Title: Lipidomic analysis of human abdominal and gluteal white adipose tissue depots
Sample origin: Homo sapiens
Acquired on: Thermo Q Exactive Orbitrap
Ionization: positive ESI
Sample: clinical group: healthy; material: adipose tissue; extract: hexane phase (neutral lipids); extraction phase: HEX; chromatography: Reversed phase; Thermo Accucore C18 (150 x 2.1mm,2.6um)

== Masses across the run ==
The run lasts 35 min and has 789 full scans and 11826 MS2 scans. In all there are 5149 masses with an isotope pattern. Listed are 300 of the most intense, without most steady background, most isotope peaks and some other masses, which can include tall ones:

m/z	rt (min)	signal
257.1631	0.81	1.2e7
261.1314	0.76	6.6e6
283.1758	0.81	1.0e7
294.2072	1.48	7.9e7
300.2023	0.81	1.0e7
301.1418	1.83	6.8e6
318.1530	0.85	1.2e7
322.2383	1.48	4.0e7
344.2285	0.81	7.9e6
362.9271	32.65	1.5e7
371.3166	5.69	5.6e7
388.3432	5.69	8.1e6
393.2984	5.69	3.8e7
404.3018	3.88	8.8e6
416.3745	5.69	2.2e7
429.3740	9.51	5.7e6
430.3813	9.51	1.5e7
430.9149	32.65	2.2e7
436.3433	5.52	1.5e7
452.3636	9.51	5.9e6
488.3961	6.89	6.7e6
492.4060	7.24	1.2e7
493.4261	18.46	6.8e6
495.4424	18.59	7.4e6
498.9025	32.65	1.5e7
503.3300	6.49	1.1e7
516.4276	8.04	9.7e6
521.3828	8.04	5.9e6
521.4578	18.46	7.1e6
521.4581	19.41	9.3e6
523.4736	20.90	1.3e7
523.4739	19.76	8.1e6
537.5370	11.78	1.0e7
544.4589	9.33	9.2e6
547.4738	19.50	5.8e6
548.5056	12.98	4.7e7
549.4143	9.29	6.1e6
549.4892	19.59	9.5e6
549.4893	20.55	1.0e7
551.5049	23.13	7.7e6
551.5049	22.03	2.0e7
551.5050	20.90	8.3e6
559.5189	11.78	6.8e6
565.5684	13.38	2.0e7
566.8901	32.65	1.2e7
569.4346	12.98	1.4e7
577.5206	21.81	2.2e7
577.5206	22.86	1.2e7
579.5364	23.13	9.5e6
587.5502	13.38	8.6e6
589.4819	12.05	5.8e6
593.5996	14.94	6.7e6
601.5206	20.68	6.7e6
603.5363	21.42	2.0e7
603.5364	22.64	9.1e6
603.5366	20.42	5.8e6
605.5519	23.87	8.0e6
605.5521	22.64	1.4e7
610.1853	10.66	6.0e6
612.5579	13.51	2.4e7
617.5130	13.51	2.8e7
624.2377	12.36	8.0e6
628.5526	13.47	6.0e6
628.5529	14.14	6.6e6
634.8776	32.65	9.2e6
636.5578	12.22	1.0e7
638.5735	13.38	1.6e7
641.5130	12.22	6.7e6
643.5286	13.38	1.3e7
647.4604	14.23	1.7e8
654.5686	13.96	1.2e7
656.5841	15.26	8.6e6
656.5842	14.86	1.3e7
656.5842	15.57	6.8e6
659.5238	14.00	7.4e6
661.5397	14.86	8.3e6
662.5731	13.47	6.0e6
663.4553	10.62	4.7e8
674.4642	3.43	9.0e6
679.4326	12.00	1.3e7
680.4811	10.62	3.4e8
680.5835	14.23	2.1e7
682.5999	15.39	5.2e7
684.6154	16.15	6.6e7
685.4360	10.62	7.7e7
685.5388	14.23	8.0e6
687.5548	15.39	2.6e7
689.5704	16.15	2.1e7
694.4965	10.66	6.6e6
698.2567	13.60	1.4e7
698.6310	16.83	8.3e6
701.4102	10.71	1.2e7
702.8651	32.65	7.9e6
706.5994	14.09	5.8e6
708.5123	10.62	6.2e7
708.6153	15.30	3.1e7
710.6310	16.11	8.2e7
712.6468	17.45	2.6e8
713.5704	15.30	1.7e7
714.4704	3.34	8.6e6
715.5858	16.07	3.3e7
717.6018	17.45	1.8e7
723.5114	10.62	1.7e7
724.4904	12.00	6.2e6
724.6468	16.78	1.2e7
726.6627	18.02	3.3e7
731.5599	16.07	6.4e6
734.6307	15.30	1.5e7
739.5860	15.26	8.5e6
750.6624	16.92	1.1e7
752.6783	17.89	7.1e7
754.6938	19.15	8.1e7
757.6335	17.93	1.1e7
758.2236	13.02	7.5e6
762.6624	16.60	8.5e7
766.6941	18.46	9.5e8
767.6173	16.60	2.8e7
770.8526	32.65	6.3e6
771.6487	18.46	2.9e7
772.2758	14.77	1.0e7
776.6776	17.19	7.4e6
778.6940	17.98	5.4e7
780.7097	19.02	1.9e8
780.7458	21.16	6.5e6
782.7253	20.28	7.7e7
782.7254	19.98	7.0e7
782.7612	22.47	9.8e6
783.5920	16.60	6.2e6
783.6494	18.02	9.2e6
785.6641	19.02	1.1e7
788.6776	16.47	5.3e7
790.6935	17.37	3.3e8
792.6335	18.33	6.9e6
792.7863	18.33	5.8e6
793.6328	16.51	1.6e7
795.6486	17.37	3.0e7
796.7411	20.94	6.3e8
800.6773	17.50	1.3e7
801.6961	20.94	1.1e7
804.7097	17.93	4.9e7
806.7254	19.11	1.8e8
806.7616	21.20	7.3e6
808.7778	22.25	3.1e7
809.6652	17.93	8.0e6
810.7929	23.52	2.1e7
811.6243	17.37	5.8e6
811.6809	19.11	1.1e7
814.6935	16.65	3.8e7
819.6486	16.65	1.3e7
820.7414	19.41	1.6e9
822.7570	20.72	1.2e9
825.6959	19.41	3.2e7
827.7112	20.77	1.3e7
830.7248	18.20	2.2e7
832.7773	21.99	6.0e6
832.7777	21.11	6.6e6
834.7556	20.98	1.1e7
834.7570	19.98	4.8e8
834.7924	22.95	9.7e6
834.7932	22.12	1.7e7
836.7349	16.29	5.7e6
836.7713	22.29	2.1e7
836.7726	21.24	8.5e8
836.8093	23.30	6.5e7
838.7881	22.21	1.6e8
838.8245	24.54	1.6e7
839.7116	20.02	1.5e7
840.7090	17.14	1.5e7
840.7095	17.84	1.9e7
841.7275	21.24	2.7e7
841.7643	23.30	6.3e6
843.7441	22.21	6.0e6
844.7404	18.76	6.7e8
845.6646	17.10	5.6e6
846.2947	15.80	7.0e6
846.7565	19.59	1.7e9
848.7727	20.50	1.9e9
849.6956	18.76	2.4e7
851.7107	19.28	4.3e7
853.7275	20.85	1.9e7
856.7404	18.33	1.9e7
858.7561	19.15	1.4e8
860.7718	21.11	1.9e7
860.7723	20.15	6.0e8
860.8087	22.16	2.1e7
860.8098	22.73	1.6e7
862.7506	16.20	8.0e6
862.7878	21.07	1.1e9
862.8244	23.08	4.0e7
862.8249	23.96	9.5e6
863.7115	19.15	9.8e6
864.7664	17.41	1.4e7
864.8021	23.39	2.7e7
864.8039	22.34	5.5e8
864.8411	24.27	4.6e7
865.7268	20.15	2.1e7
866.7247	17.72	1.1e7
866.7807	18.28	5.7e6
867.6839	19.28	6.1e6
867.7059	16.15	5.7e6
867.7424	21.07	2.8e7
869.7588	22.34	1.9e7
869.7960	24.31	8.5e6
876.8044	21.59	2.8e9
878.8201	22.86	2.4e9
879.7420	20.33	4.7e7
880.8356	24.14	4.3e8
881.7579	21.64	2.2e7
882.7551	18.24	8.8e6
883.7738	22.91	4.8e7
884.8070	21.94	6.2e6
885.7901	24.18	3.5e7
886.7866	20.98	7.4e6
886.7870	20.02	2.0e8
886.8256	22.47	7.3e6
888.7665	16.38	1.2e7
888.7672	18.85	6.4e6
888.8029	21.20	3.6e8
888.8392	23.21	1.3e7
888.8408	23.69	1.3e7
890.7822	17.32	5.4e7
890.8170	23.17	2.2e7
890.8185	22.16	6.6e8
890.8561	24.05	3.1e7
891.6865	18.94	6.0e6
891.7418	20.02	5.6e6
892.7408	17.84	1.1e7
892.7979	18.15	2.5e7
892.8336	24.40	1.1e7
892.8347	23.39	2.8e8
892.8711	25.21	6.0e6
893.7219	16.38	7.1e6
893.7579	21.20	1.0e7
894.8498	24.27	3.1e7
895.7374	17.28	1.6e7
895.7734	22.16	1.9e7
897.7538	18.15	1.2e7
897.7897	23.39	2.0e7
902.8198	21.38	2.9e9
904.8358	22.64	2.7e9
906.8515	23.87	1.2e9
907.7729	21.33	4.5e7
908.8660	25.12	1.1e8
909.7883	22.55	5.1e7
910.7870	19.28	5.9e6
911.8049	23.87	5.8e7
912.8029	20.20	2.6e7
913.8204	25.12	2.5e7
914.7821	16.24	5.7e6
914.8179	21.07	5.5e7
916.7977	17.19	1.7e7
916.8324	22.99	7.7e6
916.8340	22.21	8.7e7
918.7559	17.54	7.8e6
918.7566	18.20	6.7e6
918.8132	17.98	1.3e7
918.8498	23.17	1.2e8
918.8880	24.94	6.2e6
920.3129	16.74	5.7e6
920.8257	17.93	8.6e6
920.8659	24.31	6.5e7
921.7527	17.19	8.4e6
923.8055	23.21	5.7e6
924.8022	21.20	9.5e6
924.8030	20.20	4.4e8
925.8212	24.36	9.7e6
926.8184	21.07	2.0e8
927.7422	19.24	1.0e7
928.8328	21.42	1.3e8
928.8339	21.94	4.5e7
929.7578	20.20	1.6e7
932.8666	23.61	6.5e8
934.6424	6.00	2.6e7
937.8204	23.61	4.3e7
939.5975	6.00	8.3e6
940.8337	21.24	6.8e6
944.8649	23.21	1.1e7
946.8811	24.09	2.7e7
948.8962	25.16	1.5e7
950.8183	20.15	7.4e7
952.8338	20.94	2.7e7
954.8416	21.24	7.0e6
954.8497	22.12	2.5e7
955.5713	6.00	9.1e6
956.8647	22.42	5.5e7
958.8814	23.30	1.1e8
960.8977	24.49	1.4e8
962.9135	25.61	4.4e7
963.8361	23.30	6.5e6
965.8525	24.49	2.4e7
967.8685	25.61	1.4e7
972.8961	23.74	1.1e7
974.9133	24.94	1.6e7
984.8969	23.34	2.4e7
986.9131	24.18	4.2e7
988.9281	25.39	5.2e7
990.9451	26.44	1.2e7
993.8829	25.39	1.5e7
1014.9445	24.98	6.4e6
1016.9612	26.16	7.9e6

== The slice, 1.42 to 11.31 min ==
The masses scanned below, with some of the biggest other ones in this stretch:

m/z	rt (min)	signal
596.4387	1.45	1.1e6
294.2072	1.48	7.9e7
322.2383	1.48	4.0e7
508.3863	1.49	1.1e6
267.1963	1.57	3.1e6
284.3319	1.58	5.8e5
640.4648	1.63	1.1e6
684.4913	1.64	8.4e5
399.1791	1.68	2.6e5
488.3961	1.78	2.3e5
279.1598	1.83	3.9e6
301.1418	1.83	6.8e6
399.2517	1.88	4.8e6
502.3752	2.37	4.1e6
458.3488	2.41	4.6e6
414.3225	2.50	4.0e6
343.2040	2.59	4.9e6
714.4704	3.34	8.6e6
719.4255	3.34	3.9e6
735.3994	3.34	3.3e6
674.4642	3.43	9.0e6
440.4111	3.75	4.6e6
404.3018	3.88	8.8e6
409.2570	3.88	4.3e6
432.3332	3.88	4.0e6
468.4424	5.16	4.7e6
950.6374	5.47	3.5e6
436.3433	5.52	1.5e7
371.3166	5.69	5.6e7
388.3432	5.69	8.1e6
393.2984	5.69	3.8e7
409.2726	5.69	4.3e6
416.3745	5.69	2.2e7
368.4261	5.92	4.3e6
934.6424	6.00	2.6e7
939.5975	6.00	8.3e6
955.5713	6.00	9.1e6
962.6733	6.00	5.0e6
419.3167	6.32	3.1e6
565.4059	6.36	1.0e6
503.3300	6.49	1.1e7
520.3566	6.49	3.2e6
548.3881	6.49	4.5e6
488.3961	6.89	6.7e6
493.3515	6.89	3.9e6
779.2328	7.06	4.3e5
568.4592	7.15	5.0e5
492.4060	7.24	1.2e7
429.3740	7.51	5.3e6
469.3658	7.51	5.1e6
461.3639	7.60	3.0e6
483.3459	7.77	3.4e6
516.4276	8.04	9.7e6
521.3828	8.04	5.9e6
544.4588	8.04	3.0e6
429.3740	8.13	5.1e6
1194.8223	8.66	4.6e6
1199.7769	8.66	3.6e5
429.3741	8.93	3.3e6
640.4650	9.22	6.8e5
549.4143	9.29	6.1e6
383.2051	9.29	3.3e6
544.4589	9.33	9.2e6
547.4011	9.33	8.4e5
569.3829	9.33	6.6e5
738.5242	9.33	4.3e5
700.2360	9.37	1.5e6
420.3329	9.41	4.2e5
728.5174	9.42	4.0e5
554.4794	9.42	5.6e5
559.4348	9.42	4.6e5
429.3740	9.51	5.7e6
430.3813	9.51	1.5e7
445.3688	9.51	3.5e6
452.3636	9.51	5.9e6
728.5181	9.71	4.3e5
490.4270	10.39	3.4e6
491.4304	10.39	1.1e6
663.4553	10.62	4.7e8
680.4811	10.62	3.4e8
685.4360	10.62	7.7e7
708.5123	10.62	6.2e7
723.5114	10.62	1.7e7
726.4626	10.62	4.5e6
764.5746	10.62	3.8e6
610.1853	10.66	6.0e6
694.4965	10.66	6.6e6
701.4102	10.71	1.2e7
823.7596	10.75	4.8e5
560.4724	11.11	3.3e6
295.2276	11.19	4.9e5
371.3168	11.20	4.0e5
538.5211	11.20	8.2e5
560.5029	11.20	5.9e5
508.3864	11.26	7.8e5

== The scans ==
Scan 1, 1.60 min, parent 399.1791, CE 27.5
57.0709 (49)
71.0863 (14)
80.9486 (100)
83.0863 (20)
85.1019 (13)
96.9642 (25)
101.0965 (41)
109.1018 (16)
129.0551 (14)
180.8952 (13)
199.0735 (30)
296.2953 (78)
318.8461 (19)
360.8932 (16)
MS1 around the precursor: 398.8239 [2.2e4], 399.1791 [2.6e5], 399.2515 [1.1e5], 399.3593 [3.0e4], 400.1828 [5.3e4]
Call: Ion formula C18H32KO7+; adduct and structure open. This ion alone may not settle the call. Some main peaks are unassigned, so the spectrum may be mixed.

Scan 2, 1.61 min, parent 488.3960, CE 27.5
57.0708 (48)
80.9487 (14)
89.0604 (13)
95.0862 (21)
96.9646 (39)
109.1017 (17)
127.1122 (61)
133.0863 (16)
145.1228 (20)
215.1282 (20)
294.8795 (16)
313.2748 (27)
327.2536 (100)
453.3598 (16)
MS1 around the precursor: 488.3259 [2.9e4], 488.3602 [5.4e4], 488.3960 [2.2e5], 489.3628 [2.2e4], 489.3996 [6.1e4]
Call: Precursor loses H2O + NH3 to 453.3598. Fragment formulas: 127.1122 C8H15O+, 57.0708 C4H9+. Ion formula C27H54NO6+; adduct and structure open. Likely class: Glycerolipids.

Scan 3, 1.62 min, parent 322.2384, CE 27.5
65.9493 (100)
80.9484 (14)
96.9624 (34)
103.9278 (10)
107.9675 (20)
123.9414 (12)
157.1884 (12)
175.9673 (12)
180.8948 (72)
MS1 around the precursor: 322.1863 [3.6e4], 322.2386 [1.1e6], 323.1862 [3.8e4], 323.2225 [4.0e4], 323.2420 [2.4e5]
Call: Ion formula probably C19H32NO3+. A better scan would help confirm this. Some main peaks are unassigned, so the spectrum may be mixed.

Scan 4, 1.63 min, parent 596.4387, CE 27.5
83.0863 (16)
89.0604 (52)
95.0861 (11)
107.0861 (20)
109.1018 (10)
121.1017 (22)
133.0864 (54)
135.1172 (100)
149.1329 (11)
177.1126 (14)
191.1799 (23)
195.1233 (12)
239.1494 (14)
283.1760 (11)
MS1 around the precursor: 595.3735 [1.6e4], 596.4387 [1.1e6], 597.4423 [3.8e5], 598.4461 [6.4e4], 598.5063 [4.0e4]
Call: Ion formula probably C30H62NO10+.

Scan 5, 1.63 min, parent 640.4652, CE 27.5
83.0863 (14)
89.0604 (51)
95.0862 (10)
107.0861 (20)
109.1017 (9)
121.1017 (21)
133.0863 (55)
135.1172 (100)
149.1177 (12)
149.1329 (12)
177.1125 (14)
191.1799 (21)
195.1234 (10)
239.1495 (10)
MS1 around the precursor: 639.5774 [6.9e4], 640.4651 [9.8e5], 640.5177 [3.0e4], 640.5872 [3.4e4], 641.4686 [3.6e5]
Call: Ion formula probably C32H66NO11+. The call may need more than this one scan.

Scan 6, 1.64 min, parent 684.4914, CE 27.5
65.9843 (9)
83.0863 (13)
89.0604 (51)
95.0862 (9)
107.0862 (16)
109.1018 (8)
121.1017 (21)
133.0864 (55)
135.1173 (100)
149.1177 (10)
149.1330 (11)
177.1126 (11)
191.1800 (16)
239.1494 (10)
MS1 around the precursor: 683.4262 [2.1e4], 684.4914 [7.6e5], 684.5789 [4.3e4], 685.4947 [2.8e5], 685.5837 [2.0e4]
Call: C34H70NO12+; most likely C34H66O12 as [M+NH4]+. No structure assigned.
Candidates for C34H66O12 [M+NH4]+, with the chance of each:
0.35 CC(C)CC(C)(C#CC(C)(CC(C)C)OCCOCCOCCOCCOCCO)OCCOCCOCCOCCOCCO
0.65 something else

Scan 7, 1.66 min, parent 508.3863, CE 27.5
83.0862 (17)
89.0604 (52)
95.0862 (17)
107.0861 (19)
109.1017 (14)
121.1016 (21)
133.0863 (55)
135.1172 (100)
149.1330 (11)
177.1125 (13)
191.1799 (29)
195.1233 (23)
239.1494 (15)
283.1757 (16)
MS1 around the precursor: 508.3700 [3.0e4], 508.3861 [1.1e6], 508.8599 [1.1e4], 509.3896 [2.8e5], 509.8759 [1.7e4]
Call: C26H54NO8+; most likely C26H50O8 as [M+NH4]+. No structure assigned.

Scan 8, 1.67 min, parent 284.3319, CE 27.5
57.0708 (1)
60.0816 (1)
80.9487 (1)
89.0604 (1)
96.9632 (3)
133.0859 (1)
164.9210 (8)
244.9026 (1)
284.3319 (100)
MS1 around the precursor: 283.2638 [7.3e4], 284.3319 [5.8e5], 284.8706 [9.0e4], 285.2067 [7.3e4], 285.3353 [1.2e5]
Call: Ion formula C19H42N+; adduct and structure open. A better scan would help confirm this.

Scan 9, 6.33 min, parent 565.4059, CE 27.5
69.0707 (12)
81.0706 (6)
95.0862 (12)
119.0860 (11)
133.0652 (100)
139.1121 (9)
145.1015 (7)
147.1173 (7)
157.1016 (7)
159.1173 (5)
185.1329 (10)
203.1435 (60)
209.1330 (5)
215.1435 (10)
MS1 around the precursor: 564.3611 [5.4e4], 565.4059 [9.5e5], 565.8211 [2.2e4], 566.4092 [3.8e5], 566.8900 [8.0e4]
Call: [M+H]+ of C40H52O2, probably Canthaxanthin (Euglenanone), CC(C=CC=C(C)C=CC1=C(C)C(=O)CCC1(C)C)=CC=CC=C(C)C=CC=C(C)C=CC1=C(C)C(=O)CCC1(C)C. Likely class: Prenol lipids.
Candidates for C40H52O2 [M+H]+, with the chance of each:
0.73 Canthaxanthin (Euglenanone), CC(C=CC=C(C)C=CC1=C(C)C(=O)CCC1(C)C)=CC=CC=C(C)C=CC=C(C)C=CC1=C(C)C(=O)CCC1(C)C
0.05 CC(C=CC=C(C)C=CC1=CC(=O)C(C)CC1(C)C)=CC=CC=C(C)C=CC=C(C)C=CC1=C(C)C(=O)CCC1(C)C
0.03 CC(C=CC=C(C)C=CC1=C(C)C(=O)CCC1(C)C)=CC=CC=C(C)C=CC=C(C)C=CC1C=C(C)C(=O)CC1(C)C
0.19 something else

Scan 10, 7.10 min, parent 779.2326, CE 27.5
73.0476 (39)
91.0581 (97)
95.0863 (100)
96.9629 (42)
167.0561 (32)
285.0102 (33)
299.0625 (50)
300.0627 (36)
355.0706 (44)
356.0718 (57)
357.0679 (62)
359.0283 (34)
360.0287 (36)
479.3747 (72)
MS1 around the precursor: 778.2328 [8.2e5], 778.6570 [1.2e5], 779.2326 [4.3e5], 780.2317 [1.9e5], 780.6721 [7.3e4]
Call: By mass alone: 95.0863 C7H11+. No confident formula. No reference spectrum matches.

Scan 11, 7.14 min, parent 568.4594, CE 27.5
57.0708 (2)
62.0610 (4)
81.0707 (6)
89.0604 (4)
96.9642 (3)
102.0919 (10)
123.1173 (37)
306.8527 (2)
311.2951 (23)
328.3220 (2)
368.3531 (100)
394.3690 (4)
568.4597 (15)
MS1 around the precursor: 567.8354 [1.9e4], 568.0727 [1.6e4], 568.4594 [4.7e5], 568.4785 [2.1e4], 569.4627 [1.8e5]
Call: C33H62NO6+; most likely C33H61NO6 as [M+H]+. No structure assigned.

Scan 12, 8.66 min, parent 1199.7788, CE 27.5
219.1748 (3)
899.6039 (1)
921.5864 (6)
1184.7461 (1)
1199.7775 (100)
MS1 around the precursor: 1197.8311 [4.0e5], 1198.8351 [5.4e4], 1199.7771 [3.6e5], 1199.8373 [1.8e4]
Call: Ion formula probably C73H108NaO12+.

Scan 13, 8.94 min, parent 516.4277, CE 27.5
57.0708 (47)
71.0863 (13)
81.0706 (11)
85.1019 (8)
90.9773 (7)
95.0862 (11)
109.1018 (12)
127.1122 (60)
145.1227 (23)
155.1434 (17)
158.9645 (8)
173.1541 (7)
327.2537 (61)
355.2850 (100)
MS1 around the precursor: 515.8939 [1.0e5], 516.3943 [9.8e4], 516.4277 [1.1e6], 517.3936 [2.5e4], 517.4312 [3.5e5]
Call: Fragment formulas: 127.1122 C8H15O+, 57.0708 C4H9+. Ion formula C29H58NO6+; adduct and structure open. Likely class: Glycerolipids.

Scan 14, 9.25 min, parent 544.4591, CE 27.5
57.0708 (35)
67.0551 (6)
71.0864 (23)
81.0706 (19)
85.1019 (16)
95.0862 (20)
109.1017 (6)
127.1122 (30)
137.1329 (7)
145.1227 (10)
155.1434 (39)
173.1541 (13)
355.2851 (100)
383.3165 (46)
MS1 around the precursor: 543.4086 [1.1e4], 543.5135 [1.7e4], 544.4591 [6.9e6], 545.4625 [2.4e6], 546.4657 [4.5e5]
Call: Ion formula C31H62NO6+; adduct and structure open. Likely class: Glycerolipids.

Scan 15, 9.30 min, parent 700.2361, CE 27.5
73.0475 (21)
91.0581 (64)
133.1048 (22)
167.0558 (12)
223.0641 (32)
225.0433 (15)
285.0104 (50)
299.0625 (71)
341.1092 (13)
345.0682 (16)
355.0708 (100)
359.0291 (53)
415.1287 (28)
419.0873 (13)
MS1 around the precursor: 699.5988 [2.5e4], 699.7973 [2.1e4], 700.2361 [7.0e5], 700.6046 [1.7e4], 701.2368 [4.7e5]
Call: Reads as siloxane background ion.

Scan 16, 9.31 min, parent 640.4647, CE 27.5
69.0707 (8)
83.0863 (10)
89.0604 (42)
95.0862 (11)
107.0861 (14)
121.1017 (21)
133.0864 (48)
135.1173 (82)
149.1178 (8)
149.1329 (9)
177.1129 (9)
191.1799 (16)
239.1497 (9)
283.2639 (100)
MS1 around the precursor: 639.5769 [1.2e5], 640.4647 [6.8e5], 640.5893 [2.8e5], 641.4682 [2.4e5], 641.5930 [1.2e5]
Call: Ion formula probably C32H66NO11+. The call may need more than this one scan.
Candidates for C32H62O11 [M+NH4]+, with the chance of each:
0.46 CCCCCCCCC(=O)OCCOCCOCCOCCOCCOCCOCCOCCOC(=O)CCCCCC
0.54 something else

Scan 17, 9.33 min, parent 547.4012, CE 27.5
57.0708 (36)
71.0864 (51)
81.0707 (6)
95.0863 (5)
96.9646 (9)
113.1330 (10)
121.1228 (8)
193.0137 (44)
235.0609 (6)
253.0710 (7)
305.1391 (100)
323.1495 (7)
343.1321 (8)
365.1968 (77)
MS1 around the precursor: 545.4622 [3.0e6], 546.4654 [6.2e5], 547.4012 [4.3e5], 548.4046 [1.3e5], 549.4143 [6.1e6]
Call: Likely Tris(2-ethylhexyl)trimellitate, CCCCC(CC)COC(=O)c1ccc(C(=O)OCC(CC)CCCC)c(C(=O)OCC(CC)CCCC)c1 or a close isomer (C33H54O6, [M+H]+). Likely class: Benzene and substituted derivatives.
Candidates for C33H54O6 [M+H]+, with the chance of each:
0.35 Tris(2-ethylhexyl)trimellitate, CCCCC(CC)COC(=O)c1ccc(C(=O)OCC(CC)CCCC)c(C(=O)OCC(CC)CCCC)c1
0.17 trioctyl benzene-1,2,4-tricarboxylate, CCCCCCCCOC(=O)c1ccc(C(=O)OCCCCCCCC)c(C(=O)OCCCCCCCC)c1
0.12 tris(6-methylheptyl) benzene-1,2,4-tricarboxylate, CC(C)CCCCCOC(=O)c1ccc(C(=O)OCCCCCC(C)C)c(C(=O)OCCCCCC(C)C)c1
0.04 tris(6-methylheptyl) benzene-1,3,5-tricarboxylate, CC(C)CCCCCOC(=O)c1cc(C(=O)OCCCCCC(C)C)cc(C(=O)OCCCCCC(C)C)c1
0.32 something else

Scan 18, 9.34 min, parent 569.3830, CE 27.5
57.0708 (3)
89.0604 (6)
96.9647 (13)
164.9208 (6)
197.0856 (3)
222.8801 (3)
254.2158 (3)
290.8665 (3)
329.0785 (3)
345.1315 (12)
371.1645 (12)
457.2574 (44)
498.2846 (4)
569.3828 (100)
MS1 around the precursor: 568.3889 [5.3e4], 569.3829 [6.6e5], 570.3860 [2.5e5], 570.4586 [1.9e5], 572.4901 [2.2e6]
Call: Elutes with scan 17, and together they fit one molecule, C33H54O6, as [M+H]+ there and [M+Na]+ here. Peaks explained: 457.2574 C25H38NaO6+, 57.0708 C4H9+. Likely Tris(2-ethylhexyl)trimellitate, CCCCC(CC)COC(=O)c1ccc(C(=O)OCC(CC)CCCC)c(C(=O)OCC(CC)CCCC)c1 or a close isomer (C33H54O6, [M+Na]+). Likely class: Benzene and substituted derivatives.
Candidates for C33H54O6 [M+Na]+, with the chance of each:
0.21 Tris(2-ethylhexyl)trimellitate, CCCCC(CC)COC(=O)c1ccc(C(=O)OCC(CC)CCCC)c(C(=O)OCC(CC)CCCC)c1
0.18 trioctyl benzene-1,2,4-tricarboxylate, CCCCCCCCOC(=O)c1ccc(C(=O)OCCCCCCCC)c(C(=O)OCCCCCCCC)c1
0.06 tris(6-methylheptyl) benzene-1,3,5-tricarboxylate, CC(C)CCCCCOC(=O)c1cc(C(=O)OCCCCCC(C)C)cc(C(=O)OCCCCCC(C)C)c1
0.05 tris(2-ethylhexyl) benzene-1,3,5-tricarboxylate, CCCCC(CC)COC(=O)c1cc(C(=O)OCC(CC)CCCC)cc(C(=O)OCC(CC)CCCC)c1
0.03 trioctyl benzene-1,3,5-tricarboxylate, CCCCCCCCOC(=O)c1cc(C(=O)OCCCCCCCC)cc(C(=O)OCCCCCCCC)c1
0.47 something else

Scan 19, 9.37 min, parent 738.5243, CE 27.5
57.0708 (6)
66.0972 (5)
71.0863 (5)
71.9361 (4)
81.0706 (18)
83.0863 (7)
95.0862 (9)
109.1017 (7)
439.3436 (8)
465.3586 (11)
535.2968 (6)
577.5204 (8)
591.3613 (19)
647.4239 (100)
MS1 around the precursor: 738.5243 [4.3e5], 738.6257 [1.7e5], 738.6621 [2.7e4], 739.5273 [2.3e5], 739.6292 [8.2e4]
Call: By mass alone: 109.1017 C8H13+, 95.0862 C7H11+, 83.0863 C6H11+, 81.0706 C6H9+. No confident formula. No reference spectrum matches.

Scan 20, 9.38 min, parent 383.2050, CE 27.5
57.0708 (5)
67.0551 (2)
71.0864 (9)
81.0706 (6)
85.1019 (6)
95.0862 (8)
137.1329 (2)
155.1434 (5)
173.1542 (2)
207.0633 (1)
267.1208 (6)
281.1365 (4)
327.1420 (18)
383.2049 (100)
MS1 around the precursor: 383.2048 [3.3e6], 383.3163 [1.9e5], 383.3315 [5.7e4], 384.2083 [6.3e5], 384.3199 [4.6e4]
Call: Ion formula C18H32NaO7+; adduct and structure open. Likely class: Carboxylic acids and derivatives.

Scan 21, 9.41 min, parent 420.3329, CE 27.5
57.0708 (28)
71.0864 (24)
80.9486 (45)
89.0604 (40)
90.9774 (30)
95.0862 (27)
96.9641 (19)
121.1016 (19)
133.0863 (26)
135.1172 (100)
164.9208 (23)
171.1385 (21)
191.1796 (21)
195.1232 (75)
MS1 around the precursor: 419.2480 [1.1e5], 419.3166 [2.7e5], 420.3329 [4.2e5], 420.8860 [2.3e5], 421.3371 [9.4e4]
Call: Fragments: 195.1232 C8H19O5+, 191.1796 C14H23+, 171.1385 C10H19O2+, 95.0862 C7H11+, 71.0864 C5H11+, 57.0708 C4H9+. Ion formula probably C22H46NO6+.

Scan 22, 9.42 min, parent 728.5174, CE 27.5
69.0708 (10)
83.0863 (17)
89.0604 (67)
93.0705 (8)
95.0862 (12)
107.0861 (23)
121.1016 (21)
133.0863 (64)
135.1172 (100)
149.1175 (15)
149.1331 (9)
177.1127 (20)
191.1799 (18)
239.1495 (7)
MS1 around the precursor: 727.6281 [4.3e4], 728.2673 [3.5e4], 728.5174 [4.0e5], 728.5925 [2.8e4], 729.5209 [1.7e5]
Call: Ion formula probably C36H74NO13+. The call may need more than this one scan.
Candidates for C36H70O13 [M+NH4]+, with the chance of each:
0.12 CCCCCCCCCC(=O)OCCOCCOCCOCCOCCOCCOCCOCCOCCOCCOC(=O)CCCCC
0.08 CCCCC(CC)C(=O)OCCOCCOCCOCCOCCOCCOCCOCCOCCOCCOC(=O)C(CC)CCCC
0.04 CCCCCCCC(=O)OCCOCCOCCOCCOCCOCCOCCOCCOCCOCCOC(=O)C(CC)CCCC
0.76 something else

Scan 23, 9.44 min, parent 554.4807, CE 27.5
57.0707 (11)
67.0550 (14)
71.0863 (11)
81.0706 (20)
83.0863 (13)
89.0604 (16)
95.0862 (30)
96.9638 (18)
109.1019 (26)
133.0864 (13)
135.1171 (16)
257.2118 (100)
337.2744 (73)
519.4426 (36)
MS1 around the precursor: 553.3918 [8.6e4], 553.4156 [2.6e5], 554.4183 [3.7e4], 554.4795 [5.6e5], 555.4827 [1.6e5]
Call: Fragments are those of a diacylglycerol. Mass fits DG 12:0_18:2, C33H60O5, as [M+NH4]+.

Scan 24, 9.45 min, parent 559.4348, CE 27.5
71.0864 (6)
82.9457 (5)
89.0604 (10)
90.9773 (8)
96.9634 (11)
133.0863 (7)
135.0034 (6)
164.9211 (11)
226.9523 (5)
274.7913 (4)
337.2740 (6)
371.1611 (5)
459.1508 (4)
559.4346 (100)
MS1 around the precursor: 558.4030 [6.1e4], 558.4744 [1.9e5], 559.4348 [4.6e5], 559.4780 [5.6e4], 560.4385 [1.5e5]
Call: Elutes with scan 23, and together they fit one molecule, C33H60O5, as [M+NH4]+ there and [M+Na]+ here. The ion is then C33H60NaO5+.

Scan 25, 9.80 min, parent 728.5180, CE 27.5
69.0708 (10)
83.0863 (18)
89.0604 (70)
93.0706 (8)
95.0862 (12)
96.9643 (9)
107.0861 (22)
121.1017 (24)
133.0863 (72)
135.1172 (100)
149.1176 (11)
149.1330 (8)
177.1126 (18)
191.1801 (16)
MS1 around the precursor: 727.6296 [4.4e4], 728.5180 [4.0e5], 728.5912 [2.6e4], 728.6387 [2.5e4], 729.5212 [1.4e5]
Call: Ion formula probably C36H74NO13+. The call may need more than this one scan.
Candidates for C36H70O13 [M+NH4]+, with the chance of each:
0.12 CCCCCCCCCC(=O)OCCOCCOCCOCCOCCOCCOCCOCCOCCOCCOC(=O)CCCCC
0.08 CCCCC(CC)C(=O)OCCOCCOCCOCCOCCOCCOCCOCCOCCOCCOC(=O)C(CC)CCCC
0.04 CCCCCCCC(=O)OCCOCCOCCOCCOCCOCCOCCOCCOCCOCCOC(=O)C(CC)CCCC
0.76 something else

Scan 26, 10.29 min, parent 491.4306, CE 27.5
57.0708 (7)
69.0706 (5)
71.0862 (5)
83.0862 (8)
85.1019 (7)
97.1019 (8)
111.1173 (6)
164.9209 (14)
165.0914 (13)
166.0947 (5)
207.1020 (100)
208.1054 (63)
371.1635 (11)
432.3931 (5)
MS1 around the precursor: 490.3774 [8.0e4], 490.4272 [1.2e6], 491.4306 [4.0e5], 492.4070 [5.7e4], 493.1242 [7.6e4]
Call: alpha-TOCHOPHERYL ACETATE, CC(=O)Oc1c(C)c(C)c2c(c1C)CCC(C)(CCCC(C)CCCC(C)CCCC(C)C)O2 or a close isomer (C31H52O3, [M+NH4]+). Likely class: Prenol lipids. The selected precursor is its M+1 isotope peak.

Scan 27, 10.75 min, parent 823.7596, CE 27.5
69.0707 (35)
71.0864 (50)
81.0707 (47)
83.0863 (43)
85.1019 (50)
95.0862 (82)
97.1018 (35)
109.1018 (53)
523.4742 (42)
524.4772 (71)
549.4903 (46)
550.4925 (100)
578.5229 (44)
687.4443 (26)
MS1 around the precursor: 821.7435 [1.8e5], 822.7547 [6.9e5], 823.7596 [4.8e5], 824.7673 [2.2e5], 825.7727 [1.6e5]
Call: Ion formula probably C51H100NO6+. The selected precursor is its M+1 isotope peak.

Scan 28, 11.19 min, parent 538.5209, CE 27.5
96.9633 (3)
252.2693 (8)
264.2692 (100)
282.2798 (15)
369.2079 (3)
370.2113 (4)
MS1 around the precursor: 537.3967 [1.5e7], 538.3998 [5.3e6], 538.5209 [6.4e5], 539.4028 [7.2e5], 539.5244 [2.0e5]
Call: Probably Cer 34:1;O2, C34H67NO3, as [M+H]+. The spectrum may be mixed.

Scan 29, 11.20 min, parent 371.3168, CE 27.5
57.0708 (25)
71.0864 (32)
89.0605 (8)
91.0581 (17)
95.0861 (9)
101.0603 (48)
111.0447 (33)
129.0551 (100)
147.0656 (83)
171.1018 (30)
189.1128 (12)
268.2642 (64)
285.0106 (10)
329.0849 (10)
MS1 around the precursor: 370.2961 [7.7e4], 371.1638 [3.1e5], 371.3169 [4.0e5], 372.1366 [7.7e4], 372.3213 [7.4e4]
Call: Tentatively Di(2-ethylhexyl) adipate, CCCCC(CC)COC(=O)CCCCC(=O)OCC(CC)CCCC (C22H42O4, [M+H]+). Likely class: Fatty Acyls. The spectrum may be mixed.
Candidates for C22H42O4 [M+H]+, with the chance of each:
0.67 Di(2-ethylhexyl) adipate, CCCCC(CC)COC(=O)CCCCC(=O)OCC(CC)CCCC
0.08 Dioctyl adipate, CCCCCCCCOC(=O)CCCCC(=O)OCCCCCCCC
0.25 something else

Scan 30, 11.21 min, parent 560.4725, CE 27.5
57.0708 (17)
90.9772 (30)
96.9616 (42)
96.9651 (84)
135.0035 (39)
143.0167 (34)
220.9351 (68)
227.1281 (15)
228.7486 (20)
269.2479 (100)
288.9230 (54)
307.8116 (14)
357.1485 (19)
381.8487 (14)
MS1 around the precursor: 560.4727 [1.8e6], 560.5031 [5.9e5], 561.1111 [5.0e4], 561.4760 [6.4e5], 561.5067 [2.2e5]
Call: No confident formula. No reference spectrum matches.

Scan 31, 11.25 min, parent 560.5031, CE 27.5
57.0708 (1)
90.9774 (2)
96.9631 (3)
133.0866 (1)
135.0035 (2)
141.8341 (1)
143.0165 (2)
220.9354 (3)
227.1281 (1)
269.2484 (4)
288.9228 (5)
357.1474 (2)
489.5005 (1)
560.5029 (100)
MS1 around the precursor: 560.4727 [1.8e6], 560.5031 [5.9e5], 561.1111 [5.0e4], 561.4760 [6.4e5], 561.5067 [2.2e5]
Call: Appears at about the same time as scan 28, and together they fit one molecule, C34H67NO3, as [M+H]+ there and [M+Na]+ here. So this ion is probably C34H67NNaO3+.

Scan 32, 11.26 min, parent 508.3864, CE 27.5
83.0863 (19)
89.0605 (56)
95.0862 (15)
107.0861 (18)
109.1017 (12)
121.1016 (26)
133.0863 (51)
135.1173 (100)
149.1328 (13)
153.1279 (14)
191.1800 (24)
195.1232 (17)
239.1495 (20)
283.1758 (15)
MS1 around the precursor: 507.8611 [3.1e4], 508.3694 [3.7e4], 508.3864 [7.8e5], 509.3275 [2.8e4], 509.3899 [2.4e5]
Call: C26H54NO8+; most likely C26H50O8 as [M+NH4]+. No structure assigned.

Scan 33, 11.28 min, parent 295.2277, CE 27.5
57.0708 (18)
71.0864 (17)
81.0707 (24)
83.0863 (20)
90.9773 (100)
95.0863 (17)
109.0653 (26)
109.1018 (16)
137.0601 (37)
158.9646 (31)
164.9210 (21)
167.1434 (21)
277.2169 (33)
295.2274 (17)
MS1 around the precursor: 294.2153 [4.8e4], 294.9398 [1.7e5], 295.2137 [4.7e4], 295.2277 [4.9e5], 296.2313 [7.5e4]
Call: Precursor loses H2O to 277.2169. C18H31O3+; most likely C18H30O3 as [M+H]+. No structure assigned.

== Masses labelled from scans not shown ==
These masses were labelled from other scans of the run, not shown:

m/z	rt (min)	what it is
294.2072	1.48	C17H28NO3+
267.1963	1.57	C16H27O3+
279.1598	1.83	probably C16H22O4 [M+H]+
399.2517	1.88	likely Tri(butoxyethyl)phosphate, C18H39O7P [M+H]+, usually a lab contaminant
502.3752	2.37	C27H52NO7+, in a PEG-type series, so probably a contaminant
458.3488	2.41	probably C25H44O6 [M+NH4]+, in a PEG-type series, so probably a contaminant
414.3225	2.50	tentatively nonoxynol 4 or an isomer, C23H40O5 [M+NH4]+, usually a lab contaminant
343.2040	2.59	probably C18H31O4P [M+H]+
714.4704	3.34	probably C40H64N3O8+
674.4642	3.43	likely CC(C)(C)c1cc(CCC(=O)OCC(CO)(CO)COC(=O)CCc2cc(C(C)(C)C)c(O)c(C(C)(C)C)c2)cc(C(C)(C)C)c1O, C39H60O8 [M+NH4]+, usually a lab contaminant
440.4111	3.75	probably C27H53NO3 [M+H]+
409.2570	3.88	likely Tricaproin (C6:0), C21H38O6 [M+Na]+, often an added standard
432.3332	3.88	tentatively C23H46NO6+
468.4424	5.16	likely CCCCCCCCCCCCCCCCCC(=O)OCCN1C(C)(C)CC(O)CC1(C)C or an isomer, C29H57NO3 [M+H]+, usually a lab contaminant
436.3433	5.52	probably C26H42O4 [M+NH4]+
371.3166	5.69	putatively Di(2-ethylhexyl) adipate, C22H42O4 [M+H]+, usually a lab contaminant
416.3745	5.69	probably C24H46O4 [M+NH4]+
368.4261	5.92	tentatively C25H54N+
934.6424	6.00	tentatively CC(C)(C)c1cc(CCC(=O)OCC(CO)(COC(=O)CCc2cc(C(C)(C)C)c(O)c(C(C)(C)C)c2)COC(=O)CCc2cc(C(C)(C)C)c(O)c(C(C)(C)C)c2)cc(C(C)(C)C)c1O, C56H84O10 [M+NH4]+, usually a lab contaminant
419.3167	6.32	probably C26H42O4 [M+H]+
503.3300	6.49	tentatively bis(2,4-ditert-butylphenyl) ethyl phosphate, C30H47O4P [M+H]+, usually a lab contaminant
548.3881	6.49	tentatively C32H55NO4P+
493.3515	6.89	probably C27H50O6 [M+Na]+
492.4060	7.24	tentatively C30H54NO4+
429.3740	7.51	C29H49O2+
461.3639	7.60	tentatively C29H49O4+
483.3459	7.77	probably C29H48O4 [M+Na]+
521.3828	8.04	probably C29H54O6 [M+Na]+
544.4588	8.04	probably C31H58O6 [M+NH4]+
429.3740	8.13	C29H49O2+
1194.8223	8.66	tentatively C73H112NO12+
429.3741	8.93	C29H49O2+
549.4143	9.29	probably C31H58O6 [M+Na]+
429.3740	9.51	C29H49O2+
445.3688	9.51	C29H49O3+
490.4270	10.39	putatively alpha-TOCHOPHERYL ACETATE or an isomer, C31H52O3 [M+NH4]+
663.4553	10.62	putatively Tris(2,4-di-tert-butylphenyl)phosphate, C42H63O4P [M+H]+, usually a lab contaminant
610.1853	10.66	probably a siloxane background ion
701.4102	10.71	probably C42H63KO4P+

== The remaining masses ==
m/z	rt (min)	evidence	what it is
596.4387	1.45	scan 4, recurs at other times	tentatively C30H62NO10+ (perhaps background, or a peak's tail)
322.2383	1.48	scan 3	tentatively C19H32NO3+ (the spectrum may be mixed)
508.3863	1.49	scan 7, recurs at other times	probably C26H50O8 [M+NH4]+ (perhaps background, or a peak's tail)
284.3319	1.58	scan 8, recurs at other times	probably C19H42N+ (perhaps background, or a peak's tail)
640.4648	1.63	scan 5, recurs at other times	tentatively C32H66NO11+ (perhaps background, or a peak's tail)
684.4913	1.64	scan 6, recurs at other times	probably C34H66O12 [M+NH4]+ (perhaps background, or a peak's tail)
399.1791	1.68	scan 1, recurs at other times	probably C18H32KO7+ (the spectrum may be mixed) (perhaps background, or a peak's tail)
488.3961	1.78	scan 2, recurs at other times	C27H54NO6+ (perhaps background, or a peak's tail)
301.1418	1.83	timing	probably [M+Na]+ of the molecule that gives 279.1598 (C16H22O4)
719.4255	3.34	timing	probably [M+Na]+ of the molecule that gives 714.4704 (C40H60N2O8)
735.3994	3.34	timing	probably [M+K]+ of the molecule that gives 714.4704 (C40H60N2O8)
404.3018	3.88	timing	probably [M+NH4]+ of the molecule that gives 409.2570 (likely Tricaproin (C6:0)), often an added standard
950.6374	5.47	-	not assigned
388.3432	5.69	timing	probably [M+NH4]+ of the molecule that gives 371.3166 (putatively Di(2-ethylhexyl) adipate), usually a lab contaminant
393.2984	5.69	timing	probably [M+Na]+ of the molecule that gives 371.3166 (putatively Di(2-ethylhexyl) adipate), usually a lab contaminant
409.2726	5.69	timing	probably [M+K]+ of the molecule that gives 371.3166 (putatively Di(2-ethylhexyl) adipate), usually a lab contaminant
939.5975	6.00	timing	probably [M+Na]+ of the molecule that gives 934.6424 (C56H84O10), usually a lab contaminant
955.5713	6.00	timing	probably [M+K]+ of the molecule that gives 934.6424 (C56H84O10), usually a lab contaminant
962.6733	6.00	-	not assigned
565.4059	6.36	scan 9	likely Canthaxanthin (Euglenanone), C40H52O2 [M+H]+
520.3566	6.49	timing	probably [M+NH4]+ of the molecule that gives 503.3300 (tentatively bis(2,4-ditert-butylphenyl) ethyl phosphate), usually a lab contaminant
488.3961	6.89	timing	probably [M+NH4]+ of the molecule that gives 493.3515 (C27H50O6)
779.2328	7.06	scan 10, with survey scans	probably an isotope peak of 776.2344
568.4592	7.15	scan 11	probably C33H61NO6 [M+H]+
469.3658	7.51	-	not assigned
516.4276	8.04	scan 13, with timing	probably [M+NH4]+ of the molecule that gives 521.3828 (C29H54O6)
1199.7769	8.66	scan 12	tentatively C73H108NaO12+
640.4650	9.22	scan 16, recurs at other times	tentatively C32H66NO11+ (perhaps background, or a peak's tail)
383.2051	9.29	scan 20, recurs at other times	C18H32NaO7+ (perhaps background, or a peak's tail)
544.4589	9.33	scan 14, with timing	probably [M+NH4]+ of the molecule that gives 549.4143 (C31H58O6)
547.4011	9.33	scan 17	likely Tris(2-ethylhexyl)trimellitate or an isomer, C33H54O6 [M+H]+, usually a lab contaminant
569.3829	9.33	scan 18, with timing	probably [M+Na]+ of the molecule that gives 547.4011 (likely Tris(2-ethylhexyl)trimellitate or an isomer), usually a lab contaminant
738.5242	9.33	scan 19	not assigned
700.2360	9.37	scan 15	probably a siloxane background ion
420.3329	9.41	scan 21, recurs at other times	tentatively C22H46NO6+ (perhaps background, or a peak's tail)
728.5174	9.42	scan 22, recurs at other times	tentatively C36H74NO13+ (perhaps background, or a peak's tail)
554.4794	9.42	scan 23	DG 12:0_18:2, C33H60O5 [M+NH4]+
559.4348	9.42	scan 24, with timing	probably [M+Na]+ of the molecule that gives 554.4794 (DG 12:0_18:2)
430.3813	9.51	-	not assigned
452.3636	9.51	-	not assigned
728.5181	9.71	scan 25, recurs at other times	tentatively C36H74NO13+ (perhaps background, or a peak's tail)
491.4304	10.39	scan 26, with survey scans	probably an isotope peak of 490.4270
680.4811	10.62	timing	probably [M+NH4]+ of the molecule that gives 663.4553 (putatively Tris(2,4-di-tert-butylphenyl)phosphate), usually a lab contaminant
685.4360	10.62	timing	probably [M+Na]+ of the molecule that gives 663.4553 (putatively Tris(2,4-di-tert-butylphenyl)phosphate), usually a lab contaminant
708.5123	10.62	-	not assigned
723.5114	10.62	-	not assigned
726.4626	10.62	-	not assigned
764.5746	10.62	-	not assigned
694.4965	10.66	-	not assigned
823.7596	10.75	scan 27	perhaps an isotope peak of C51H100NO6+
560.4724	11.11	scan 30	not assigned
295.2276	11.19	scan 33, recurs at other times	probably C18H30O3 [M+H]+ (perhaps background, or a peak's tail)
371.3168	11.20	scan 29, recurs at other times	tentatively Di(2-ethylhexyl) adipate, C22H42O4 [M+H]+ (the spectrum may be mixed), usually a lab contaminant (perhaps background, or a peak's tail)
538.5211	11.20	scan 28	likely Cer 34:1;O2, C34H67NO3 [M+H]+ (the spectrum may be mixed)
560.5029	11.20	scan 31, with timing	probably [M+Na]+ of the molecule that gives 538.5211 (likely Cer 34:1;O2)
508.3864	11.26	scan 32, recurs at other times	probably C26H50O8 [M+NH4]+ (perhaps background, or a peak's tail)

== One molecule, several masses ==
- At 1.83 min, 2 masses probably come from one molecule, C16H22O4: 279.1598 [M+H]+ and 301.1418 [M+Na]+.
- At 3.34 min, 3 masses probably come from one molecule, C40H60N2O8: 714.4704 [M+NH4]+, 719.4255 [M+Na]+ and 735.3994 [M+K]+.
- At 3.88 min, 2 masses probably come from one molecule, likely Tricaproin (C6:0) (C21H38O6), often an added standard: 409.2570 [M+Na]+ and 404.3018 [M+NH4]+.
- At 5.69 min, 4 masses probably come from one molecule, putatively Di(2-ethylhexyl) adipate (C22H42O4), usually a lab contaminant: 371.3166 [M+H]+, 393.2984 [M+Na]+, 388.3432 [M+NH4]+ and 409.2726 [M+K]+.
- At 6.00 min, 3 masses probably come from one molecule, tentatively CC(C)(C)c1cc(CCC(=O)OCC(CO)(COC(=O)CCc2cc(C(C)(C)C)c(O)c(C(C)(C)C)c2)COC(=O)CCc2cc(C(C)(C)C)c(O)c(C(C)(C)C)c2)cc(C(C)(C)C)c1O (C56H84O10), usually a lab contaminant: 934.6424 [M+NH4]+, 939.5975 [M+Na]+ and 955.5713 [M+K]+.
- At 6.49 min, 2 masses probably come from one molecule, tentatively bis(2,4-ditert-butylphenyl) ethyl phosphate (C30H47O4P), usually a lab contaminant: 503.3300 [M+H]+ and 520.3566 [M+NH4]+.
- At 6.89 min, 2 masses probably come from one molecule, C27H50O6: 493.3515 [M+Na]+ and 488.3961 [M+NH4]+.
- At 8.04 min, 2 masses probably come from one molecule, C29H54O6: 521.3828 [M+Na]+ and 516.4276 [M+NH4]+.
- At 9.29 min, 2 masses probably come from one molecule, C31H58O6: 549.4143 [M+Na]+ and 544.4589 [M+NH4]+.
- At 9.33 min, 2 masses probably come from one molecule, likely Tris(2-ethylhexyl)trimellitate or an isomer (C33H54O6), usually a lab contaminant: 547.4011 [M+H]+ and 569.3829 [M+Na]+.
- At 9.42 min, 2 masses probably come from one molecule, DG 12:0_18:2 (C33H60O5): 554.4794 [M+NH4]+ and 559.4348 [M+Na]+.
- At 10.62 min, 3 masses probably come from one molecule, putatively Tris(2,4-di-tert-butylphenyl)phosphate (C42H63O4P), usually a lab contaminant: 663.4553 [M+H]+, 685.4360 [M+Na]+ and 680.4811 [M+NH4]+.
- At 11.20 min, 2 masses probably come from one molecule, likely Cer 34:1;O2 (C34H67NO3): 538.5211 [M+H]+ and 560.5029 [M+Na]+.